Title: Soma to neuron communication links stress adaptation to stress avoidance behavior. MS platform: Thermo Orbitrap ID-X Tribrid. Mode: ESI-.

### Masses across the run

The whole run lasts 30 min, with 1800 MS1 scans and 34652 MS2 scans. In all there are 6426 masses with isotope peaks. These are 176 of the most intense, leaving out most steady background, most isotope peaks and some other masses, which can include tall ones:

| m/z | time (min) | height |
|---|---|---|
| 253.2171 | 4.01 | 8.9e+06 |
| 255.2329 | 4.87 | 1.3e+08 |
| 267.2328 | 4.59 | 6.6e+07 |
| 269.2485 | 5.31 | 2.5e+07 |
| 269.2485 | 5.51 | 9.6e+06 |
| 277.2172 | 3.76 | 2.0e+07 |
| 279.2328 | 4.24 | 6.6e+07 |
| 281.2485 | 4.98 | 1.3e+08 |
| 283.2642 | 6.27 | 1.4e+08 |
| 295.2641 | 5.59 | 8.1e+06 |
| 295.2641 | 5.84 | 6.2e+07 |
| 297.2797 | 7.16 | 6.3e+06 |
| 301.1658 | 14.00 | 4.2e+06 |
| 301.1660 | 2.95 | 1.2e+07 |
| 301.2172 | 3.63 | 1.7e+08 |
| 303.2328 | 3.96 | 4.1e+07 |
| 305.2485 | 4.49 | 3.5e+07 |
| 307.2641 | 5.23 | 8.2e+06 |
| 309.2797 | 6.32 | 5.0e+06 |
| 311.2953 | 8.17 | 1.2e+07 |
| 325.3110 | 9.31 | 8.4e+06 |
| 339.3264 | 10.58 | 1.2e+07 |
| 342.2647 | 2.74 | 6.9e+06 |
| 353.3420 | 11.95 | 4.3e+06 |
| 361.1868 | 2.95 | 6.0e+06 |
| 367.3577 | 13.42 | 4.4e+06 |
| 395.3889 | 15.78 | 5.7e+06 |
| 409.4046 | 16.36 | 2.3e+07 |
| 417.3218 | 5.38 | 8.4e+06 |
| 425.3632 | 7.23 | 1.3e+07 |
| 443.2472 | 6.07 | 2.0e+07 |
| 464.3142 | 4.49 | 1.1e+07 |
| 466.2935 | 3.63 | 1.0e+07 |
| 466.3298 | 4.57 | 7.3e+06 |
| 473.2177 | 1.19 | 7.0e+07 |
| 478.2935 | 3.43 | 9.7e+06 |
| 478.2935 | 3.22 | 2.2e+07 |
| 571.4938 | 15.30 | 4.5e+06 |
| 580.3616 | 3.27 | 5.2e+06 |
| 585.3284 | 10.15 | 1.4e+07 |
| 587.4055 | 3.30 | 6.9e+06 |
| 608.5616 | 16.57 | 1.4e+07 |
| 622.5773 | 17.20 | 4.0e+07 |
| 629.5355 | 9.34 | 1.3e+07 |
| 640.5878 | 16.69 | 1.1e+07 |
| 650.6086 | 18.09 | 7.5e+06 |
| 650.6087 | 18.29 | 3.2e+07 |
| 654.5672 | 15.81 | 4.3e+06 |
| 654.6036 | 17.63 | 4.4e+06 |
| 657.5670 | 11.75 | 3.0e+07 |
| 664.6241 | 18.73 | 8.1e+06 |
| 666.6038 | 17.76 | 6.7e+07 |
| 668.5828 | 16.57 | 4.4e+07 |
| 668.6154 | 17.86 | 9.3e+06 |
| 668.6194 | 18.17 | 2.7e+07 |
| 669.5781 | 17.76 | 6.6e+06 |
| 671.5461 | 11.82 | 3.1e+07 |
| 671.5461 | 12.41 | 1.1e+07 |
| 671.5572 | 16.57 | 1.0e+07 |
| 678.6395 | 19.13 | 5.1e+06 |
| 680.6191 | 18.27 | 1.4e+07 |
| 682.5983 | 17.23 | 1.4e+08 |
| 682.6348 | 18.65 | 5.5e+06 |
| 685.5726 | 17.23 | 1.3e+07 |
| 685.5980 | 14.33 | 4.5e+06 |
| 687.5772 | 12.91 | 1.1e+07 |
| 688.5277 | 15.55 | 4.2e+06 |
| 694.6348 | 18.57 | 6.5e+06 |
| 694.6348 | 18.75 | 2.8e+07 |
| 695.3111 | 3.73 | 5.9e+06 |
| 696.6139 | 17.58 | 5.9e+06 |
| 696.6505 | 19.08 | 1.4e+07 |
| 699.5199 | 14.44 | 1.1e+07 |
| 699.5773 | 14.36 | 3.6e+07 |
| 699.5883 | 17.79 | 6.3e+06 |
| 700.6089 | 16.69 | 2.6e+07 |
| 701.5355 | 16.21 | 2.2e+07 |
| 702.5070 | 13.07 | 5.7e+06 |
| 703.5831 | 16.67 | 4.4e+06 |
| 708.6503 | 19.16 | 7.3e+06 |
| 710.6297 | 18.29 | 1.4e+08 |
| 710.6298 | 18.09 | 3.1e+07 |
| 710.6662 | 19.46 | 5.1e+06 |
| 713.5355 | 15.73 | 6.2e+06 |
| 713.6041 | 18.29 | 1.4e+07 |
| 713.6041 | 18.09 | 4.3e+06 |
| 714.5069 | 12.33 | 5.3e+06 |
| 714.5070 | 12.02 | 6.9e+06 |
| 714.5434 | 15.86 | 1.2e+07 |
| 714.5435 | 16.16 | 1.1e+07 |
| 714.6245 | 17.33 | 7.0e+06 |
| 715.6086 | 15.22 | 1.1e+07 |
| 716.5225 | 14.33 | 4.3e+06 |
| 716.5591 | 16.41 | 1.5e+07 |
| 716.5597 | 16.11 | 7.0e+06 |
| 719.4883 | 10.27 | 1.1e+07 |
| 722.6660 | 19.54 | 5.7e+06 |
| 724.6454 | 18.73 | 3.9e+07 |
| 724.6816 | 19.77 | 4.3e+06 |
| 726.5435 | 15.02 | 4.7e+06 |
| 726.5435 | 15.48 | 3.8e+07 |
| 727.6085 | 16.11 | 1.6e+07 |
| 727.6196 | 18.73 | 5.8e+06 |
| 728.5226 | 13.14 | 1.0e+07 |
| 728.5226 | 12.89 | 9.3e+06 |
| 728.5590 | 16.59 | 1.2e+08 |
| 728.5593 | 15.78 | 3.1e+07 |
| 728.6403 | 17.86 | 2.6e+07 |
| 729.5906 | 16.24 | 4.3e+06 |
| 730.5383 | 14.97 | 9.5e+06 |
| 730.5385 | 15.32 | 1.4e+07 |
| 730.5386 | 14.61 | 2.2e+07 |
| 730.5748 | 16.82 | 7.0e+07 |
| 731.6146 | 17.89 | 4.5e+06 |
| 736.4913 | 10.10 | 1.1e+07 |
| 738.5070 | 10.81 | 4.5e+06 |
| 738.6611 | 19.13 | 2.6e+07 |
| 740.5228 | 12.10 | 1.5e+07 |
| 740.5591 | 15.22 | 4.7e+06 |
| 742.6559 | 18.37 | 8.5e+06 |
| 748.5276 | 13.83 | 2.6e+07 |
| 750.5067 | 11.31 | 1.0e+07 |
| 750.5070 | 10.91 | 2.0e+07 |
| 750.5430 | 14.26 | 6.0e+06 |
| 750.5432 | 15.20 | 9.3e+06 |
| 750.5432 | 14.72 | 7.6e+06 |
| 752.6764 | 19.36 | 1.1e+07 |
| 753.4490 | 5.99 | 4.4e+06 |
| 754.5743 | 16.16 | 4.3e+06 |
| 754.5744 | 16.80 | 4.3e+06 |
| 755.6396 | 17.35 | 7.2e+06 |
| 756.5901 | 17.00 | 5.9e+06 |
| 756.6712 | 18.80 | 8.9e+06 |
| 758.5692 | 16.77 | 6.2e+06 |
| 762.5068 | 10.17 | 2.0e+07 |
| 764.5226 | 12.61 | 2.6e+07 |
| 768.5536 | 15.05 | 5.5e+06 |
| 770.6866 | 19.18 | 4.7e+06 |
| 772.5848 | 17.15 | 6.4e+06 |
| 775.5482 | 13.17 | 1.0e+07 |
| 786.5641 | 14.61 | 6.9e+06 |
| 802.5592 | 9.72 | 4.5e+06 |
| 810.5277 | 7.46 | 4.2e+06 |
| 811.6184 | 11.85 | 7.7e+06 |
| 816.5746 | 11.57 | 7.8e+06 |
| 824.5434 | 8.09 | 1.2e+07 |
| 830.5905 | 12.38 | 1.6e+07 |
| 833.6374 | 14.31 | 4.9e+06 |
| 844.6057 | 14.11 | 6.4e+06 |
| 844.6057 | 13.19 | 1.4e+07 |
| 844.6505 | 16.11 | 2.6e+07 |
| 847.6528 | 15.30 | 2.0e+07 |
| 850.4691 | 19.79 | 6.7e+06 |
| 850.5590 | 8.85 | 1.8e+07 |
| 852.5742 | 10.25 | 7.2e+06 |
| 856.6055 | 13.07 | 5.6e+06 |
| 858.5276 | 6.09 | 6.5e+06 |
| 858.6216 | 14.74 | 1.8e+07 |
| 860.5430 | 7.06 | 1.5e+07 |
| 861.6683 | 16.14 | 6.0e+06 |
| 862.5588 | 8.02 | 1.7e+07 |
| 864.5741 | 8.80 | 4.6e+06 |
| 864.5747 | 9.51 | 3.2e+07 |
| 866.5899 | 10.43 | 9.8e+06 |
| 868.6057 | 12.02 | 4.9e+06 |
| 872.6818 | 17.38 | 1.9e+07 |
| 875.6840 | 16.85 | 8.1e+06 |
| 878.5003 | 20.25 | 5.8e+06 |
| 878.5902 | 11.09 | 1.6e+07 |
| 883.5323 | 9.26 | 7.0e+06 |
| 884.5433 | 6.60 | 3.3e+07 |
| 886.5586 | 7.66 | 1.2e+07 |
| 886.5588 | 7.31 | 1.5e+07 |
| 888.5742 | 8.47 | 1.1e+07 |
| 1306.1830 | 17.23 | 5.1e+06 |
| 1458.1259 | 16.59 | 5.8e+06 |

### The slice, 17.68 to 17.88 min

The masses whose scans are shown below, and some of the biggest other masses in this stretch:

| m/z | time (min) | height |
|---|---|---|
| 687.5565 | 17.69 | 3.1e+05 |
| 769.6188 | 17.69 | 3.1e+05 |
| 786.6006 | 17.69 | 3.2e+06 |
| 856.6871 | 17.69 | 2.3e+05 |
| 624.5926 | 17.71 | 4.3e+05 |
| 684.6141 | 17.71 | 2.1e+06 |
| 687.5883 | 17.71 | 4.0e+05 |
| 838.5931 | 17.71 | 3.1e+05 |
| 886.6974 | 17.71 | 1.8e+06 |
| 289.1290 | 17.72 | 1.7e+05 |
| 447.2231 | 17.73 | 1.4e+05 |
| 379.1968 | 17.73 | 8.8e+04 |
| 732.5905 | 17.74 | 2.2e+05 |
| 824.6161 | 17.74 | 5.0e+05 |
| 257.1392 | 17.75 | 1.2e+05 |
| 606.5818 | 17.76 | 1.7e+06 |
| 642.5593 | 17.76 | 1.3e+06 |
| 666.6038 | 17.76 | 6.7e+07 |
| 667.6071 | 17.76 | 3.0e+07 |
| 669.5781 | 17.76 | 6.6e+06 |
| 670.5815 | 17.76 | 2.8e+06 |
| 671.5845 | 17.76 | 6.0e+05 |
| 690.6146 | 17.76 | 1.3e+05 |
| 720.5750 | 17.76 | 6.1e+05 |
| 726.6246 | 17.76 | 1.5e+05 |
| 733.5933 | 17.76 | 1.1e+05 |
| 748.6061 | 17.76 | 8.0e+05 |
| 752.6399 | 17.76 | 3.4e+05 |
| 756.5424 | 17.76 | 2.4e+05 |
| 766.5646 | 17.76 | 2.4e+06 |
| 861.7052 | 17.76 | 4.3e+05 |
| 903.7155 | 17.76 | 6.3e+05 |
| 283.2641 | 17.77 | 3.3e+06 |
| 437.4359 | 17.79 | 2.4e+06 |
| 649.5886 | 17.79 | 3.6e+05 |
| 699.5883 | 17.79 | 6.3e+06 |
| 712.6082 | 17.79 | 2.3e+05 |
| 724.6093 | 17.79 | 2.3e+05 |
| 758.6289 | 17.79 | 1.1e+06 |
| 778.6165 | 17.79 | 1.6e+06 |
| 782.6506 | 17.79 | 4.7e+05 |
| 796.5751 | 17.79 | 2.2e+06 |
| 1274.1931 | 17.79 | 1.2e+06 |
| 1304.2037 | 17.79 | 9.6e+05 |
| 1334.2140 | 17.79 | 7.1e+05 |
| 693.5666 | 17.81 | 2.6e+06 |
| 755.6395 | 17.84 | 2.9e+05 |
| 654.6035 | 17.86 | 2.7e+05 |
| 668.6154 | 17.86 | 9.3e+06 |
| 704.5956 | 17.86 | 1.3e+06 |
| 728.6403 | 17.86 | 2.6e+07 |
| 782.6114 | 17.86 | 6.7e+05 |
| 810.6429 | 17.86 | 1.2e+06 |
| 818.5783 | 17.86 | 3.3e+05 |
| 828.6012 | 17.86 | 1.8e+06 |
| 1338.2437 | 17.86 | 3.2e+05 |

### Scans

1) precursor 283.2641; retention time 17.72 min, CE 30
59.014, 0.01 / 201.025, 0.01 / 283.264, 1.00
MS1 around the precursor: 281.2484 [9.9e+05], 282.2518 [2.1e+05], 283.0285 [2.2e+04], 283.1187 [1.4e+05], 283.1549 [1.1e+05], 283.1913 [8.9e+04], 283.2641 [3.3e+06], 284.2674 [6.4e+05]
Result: Composition C18H35O2-; not identified further. May be an in-source fragment.

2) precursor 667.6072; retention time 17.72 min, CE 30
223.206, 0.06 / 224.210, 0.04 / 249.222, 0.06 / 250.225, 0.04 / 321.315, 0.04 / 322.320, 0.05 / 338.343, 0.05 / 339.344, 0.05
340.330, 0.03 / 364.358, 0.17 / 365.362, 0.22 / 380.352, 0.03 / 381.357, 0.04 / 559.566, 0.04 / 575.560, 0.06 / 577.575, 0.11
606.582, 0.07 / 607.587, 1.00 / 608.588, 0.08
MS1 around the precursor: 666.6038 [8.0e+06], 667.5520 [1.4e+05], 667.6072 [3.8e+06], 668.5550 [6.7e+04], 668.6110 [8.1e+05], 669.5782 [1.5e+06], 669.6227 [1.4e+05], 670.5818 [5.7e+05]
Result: Composition C41H80NO5-; not identified further. The selected precursor is its M+1 isotope peak.

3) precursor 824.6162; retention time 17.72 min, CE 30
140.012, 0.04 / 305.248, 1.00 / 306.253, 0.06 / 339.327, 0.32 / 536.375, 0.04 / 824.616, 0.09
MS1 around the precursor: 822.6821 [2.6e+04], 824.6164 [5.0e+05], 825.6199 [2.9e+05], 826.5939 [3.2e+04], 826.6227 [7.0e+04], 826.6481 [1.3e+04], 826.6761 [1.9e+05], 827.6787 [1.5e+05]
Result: phosphatidylethanolamine; PE 20:3_22:0; C47H88NO8P; [M-H]-. Double-bond positions are not determined.
Peaks: 305.248 = C20H33O2- | 339.327 = C22H43O2- | 824.616 = C47H87NO8P- (precursor)

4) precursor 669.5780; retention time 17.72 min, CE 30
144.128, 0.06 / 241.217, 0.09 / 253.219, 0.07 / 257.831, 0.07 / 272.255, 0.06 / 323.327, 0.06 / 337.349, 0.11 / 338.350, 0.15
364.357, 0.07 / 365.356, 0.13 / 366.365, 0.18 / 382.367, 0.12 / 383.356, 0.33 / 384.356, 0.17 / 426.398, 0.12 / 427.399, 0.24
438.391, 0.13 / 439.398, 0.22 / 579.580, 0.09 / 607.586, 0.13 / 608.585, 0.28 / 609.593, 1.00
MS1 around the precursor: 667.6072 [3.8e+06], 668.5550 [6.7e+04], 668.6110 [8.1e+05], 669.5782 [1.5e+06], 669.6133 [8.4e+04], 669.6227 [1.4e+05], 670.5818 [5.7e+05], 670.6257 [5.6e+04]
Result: Ranked ion formulas (unconfirmed): C39H77N2O6- 0.14. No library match.

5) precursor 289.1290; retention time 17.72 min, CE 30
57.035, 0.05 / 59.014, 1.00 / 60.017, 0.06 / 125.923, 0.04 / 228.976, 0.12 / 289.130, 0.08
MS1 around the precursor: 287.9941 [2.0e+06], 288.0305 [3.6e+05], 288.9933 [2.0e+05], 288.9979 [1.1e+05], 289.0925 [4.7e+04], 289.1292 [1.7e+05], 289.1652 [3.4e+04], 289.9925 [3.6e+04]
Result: Tentative composition C13H21O7-. This scan alone may not settle the call. (p = 0.79) The spectrum may be mixed.
Peaks: 57.035 = C3H5O- | 59.014 = C2H3O2- | 289.130 = C13H21O7- (precursor)

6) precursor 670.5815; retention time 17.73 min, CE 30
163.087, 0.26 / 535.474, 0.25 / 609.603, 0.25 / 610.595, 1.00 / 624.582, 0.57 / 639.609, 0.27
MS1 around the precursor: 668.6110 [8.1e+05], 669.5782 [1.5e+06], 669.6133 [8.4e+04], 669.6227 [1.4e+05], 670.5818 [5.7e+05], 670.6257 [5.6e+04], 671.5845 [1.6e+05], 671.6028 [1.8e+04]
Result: Reads as inorganic or metal-containing ion. (p = 0.65)

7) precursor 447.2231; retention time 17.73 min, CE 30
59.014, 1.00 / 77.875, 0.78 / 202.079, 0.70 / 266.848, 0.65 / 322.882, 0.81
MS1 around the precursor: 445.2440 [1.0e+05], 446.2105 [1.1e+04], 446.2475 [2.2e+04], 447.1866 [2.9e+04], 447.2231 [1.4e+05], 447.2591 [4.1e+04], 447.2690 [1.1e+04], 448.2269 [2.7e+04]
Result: Tentative composition C21H35O10-. This scan alone may not settle the call. Much of the strong signal is not assigned to this ion.

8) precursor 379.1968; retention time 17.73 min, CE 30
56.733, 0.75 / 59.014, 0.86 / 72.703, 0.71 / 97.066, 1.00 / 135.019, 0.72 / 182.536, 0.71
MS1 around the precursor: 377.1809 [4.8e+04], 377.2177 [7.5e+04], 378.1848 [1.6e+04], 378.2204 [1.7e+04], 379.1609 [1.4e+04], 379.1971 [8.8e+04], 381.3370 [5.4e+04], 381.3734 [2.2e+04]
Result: Composition C17H31O9-; not identified further. This ion alone may not settle the call. Much of the strong signal is not assigned to this ion.

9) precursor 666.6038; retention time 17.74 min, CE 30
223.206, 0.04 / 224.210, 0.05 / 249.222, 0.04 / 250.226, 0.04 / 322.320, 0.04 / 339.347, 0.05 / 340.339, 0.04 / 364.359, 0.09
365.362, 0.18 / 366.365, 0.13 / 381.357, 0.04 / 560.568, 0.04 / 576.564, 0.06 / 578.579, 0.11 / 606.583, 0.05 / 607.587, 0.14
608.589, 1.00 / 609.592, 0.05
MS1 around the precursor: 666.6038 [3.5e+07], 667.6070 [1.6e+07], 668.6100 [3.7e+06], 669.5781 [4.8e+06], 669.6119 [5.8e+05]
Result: Tentative composition C41H80NO5-. Much of the strong signal is not assigned to this ion.

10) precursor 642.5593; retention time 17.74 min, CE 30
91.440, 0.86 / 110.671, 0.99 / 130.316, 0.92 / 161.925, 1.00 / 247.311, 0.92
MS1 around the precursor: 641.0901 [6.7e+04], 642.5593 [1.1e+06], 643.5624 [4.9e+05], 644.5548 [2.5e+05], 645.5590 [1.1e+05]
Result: Comes out with scan 9, and together they fit one molecule, C39H77NO3, as [M+CH3COO]- there and [M+Cl]- here. That would make the ion C39H77ClNO3-.

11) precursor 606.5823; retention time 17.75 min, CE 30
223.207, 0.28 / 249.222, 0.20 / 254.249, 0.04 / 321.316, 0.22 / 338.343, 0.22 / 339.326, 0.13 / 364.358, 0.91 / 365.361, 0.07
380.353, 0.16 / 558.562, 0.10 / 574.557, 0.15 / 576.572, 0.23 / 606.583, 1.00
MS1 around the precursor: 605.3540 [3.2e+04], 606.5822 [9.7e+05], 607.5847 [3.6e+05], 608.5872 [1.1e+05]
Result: Comes out with scan 9, and the two masses fit one molecule, C39H77NO3, as [M+CH3COO]- there and [M-H]- here. So this ion is probably C39H76NO3-.
Peaks: 223.207 = C15H27O- | 249.222 = C17H29O- | 254.249 = C16H32NO- | 321.316 = C22H41O- | 338.343 = C22H44NO- | 339.326 = C22H43O2- | 364.358 = C24H46NO- | 380.353 = C24H46NO2- | 558.562 = C38H72NO- loss of CH4O2 | 574.557 = C38H72NO2- loss of CH4O | 576.572 = C38H74NO2- loss of CH2O | 606.583 = C39H76NO3- (precursor)

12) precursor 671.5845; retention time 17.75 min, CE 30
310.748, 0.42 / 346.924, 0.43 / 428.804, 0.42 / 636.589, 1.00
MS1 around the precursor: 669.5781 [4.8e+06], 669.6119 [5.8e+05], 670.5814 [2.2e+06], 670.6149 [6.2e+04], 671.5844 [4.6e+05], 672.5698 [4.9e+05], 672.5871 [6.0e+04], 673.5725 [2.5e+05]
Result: Reads as inorganic or metal-containing ion. (p = 0.65)

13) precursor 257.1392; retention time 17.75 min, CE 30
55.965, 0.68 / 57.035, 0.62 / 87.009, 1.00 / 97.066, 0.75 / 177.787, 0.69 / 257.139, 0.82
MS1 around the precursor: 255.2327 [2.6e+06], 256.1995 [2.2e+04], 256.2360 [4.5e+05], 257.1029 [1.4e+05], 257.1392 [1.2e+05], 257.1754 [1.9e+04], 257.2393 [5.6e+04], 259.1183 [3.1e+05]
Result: Tentative composition C13H21O5-. (p = 0.64) The spectrum may be mixed.
Peaks: 57.035 = C3H5O- | 87.009 = C3H3O3- | 97.066 = C6H9O- | 257.139 = C13H21O5- (precursor)

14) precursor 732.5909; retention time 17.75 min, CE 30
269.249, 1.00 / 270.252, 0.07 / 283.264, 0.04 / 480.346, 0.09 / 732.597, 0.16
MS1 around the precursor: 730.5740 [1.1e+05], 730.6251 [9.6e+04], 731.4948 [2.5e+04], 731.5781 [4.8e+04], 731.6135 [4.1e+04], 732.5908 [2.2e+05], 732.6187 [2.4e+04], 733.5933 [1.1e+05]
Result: Likely formula C41H84NO7P ([M-H]-, ion C41H83NO7P-). (p = 0.86). Class: Glycerophospholipids.
Peaks: 269.249 = C17H33O2- | 283.264 = C18H35O2- | 480.346 = C24H51NO6P- | 732.597 = C41H83NO7P- (precursor)

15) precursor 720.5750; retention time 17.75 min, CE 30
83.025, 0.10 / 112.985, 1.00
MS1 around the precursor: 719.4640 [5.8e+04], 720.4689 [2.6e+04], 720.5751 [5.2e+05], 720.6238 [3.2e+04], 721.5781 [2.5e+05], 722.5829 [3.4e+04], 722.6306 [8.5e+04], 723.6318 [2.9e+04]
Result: Comes out with scan 9, and the two masses fit one molecule, C39H77NO3, as [M+CH3COO]- there and [M+CF3COO]- here. That would make the ion C41H77F3NO5-.
Peaks: 112.985 = C2F3O2-

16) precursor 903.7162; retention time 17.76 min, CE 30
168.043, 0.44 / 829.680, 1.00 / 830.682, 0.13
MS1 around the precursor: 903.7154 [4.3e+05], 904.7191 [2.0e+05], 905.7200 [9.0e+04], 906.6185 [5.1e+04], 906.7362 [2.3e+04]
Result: A weak lead: SM 43:1;O3, C48H97N2O7P, [M+CH3COO]-. (p = 0.68).
Peaks: 168.043 = C4H11NO4P- | 829.680 = C47H94N2O7P- loss of C3H6O2

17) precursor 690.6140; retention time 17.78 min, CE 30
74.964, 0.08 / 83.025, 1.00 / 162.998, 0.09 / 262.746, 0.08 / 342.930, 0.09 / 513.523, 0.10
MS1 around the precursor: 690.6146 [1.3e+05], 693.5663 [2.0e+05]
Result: Ranked ion formulas (unconfirmed): C42H80N3O4- 0.37. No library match.

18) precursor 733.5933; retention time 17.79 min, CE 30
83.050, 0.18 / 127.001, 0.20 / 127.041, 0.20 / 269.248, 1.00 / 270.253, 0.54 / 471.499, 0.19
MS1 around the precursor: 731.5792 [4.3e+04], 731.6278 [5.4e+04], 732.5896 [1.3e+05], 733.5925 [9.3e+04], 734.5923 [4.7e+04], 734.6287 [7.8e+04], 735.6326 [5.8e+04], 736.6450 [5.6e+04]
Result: Tentative composition C41H83NO7P-. (p = 0.84) Class: Glycerophospholipids. The selected precursor is its M+1 isotope peak.

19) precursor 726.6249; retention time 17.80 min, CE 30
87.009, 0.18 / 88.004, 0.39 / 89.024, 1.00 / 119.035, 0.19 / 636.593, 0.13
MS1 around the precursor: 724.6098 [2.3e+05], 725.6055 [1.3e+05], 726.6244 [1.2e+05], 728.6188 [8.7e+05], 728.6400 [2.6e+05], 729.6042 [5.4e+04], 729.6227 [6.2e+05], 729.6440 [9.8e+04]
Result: Composition C43H84NO7-; not identified further. This ion alone may not settle the call. (p = 0.92).
Peaks: 87.009 = C3H3O3- | 88.004 = C2H2NO3- | 89.024 = C3H5O3- | 119.035 = C4H7O4- | 636.593 = C40H78NO4- loss of C3H6O3

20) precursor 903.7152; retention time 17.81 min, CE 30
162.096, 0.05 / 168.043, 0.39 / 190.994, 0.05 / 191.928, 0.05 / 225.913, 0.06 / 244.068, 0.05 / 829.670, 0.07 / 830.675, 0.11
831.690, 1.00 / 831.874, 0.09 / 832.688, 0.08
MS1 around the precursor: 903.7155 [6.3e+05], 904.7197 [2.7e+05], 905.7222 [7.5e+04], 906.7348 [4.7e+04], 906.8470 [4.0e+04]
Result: Tentative composition C50H100N2O9P-. This scan alone may not settle the call.

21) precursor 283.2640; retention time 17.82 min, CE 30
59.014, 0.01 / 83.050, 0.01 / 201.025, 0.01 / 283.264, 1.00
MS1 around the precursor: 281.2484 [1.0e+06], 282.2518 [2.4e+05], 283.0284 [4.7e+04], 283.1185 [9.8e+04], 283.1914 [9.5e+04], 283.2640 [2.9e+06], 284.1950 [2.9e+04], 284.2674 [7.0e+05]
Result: Tentative composition C18H35O2-. May be an in-source fragment. (p = 0.85).
Peaks: 59.014 = C2H3O2- | 83.050 = C5H7O- | 283.264 = C18H35O2- (precursor)

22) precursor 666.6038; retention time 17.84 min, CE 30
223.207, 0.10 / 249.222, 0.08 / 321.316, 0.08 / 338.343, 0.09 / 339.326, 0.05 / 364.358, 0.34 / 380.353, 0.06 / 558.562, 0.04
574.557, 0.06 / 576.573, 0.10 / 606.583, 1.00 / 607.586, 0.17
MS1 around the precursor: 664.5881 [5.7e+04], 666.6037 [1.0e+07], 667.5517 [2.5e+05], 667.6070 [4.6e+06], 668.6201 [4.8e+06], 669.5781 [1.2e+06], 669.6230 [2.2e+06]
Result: Comes out with scan 19, and the two masses fit one molecule, C41H81NO5, as [M+CH3COO]- there and [M-H]- here. The ion is then C41H80NO5-.
Peaks: 223.207 = C15H27O- | 249.222 = C17H29O- | 321.316 = C22H41O- | 338.343 = C22H44NO- | 364.358 = C24H46NO- | 380.353 = C24H46NO2- | 574.557 = C38H72NO2- loss of C3H8O3 | 576.573 = C38H74NO2- loss of C3H6O3 | 606.583 = C39H76NO3- loss of C2H4O2

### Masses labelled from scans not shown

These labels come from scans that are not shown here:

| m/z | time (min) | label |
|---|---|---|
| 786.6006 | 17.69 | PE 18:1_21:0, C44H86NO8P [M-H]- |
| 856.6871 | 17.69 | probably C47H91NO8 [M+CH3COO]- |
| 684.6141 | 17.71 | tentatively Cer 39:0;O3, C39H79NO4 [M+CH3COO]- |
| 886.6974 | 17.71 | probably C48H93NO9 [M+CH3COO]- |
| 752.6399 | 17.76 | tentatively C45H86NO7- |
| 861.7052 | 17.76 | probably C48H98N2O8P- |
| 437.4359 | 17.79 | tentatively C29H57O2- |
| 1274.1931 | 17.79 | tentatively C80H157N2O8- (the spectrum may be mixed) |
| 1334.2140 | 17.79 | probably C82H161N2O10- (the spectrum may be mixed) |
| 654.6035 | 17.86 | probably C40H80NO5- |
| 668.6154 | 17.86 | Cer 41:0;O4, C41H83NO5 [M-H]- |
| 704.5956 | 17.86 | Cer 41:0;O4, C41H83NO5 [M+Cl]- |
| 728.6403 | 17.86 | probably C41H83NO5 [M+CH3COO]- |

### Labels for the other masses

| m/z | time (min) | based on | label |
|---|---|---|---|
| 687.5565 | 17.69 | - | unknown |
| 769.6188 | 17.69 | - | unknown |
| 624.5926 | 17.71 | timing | probably [M-H]- of the molecule that gives 684.6141 (tentatively Cer 39:0;O3) |
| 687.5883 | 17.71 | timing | probably [M+NO3]- of the molecule that gives 684.6141 (tentatively Cer 39:0;O3) |
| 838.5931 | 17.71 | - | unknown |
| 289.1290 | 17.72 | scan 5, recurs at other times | tentatively C13H21O7- (the spectrum may be mixed) (perhaps background, or a peak's tail) |
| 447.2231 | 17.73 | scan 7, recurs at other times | tentatively C21H35O10- (the spectrum may be mixed) (perhaps background, or a peak's tail) |
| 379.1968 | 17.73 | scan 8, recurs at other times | probably C17H31O9- (the spectrum may be mixed) (perhaps background, or a peak's tail) |
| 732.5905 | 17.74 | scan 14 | probably C41H84NO7P [M-H]- |
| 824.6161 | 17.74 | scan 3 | PE 20:3_22:0, C47H88NO8P [M-H]- |
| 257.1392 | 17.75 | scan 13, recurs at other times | tentatively C13H21O5- (the spectrum may be mixed) (perhaps background, or a peak's tail) |
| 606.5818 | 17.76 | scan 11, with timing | probably [M-H]- of the molecule that gives 666.6038 (tentatively C39H77NO3) |
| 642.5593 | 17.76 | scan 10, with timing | probably [M+Cl]- of the molecule that gives 666.6038 (tentatively C39H77NO3) |
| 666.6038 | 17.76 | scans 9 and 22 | tentatively C41H80NO5- (the spectrum may be mixed), which with 606.5818, 642.5593, 669.5781 and 720.5750 fits [M+CH3COO]- of C39H77NO3 |
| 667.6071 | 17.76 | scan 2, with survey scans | probably an isotope peak of 666.6038 |
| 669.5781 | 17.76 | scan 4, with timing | probably [M+NO3]- of the molecule that gives 666.6038 (tentatively C39H77NO3) |
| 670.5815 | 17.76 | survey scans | probably an isotope peak of 669.5781 |
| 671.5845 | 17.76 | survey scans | probably an isotope peak of 669.5781 |
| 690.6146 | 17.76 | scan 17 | unknown |
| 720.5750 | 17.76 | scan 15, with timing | probably [M+CF3COO]- of the molecule that gives 666.6038 (tentatively C39H77NO3) |
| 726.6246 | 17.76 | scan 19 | probably C43H84NO7-, which with 712.6082 and 748.6061 fits [M+CH3COO]- of C41H81NO5 |
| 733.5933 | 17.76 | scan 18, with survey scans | probably an isotope peak of 732.5905 |
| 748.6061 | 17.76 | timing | probably [M-H+CH3COONa]- of the molecule that gives 726.6246 (C41H81NO5) |
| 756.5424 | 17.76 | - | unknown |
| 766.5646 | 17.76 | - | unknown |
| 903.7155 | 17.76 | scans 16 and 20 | tentatively SM 43:1;O3, C48H97N2O7P [M+CH3COO]- |
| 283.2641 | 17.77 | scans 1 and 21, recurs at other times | probably C18H35O2- (perhaps background, or a peak's tail) |
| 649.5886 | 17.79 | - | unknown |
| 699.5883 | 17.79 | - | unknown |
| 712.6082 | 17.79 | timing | probably [M+HCOO]- of the molecule that gives 726.6246 (C41H81NO5) |
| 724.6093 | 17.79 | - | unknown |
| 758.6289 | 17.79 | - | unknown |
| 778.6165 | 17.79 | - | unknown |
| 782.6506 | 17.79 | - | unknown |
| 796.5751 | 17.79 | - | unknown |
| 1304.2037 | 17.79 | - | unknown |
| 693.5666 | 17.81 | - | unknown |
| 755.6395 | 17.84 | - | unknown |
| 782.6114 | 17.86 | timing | probably [M+CF3COO]- of the molecule that gives 668.6154 (Cer 41:0;O4) |
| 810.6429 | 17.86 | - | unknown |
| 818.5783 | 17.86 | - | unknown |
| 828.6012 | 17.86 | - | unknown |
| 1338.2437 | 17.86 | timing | probably [2M-H]- of the molecule that gives 704.5956 (Cer 41:0;O4) |

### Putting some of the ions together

- At 17.71 min, 3 masses probably come from one molecule, tentatively Cer 39:0;O3 (C39H79NO4): 684.6141 [M+CH3COO]-, 624.5926 [M-H]- and 687.5883 [M+NO3]-.
- At 17.76 min, 5 masses probably come from one molecule, C39H77NO3: 666.6038 [M+CH3COO]-, 606.5818 [M-H]-, 642.5593 [M+Cl]-, 669.5781 [M+NO3]- and 720.5750 [M+CF3COO]-.
- At 17.76 min, 3 masses probably come from one molecule, C41H81NO5: 726.6246 [M+CH3COO]-, 712.6082 [M+HCOO]- and 748.6061 [M-H+CH3COONa]-.
- At 17.86 min, 2 masses probably come from one molecule, Cer 41:0;O4 (C41H83NO5): 668.6154 [M-H]- and 782.6114 [M+CF3COO]-.
- At 17.86 min, 2 masses probably come from one molecule, Cer 41:0;O4 (C41H83NO5): 704.5956 [M+Cl]- and 1338.2437 [2M-H]-.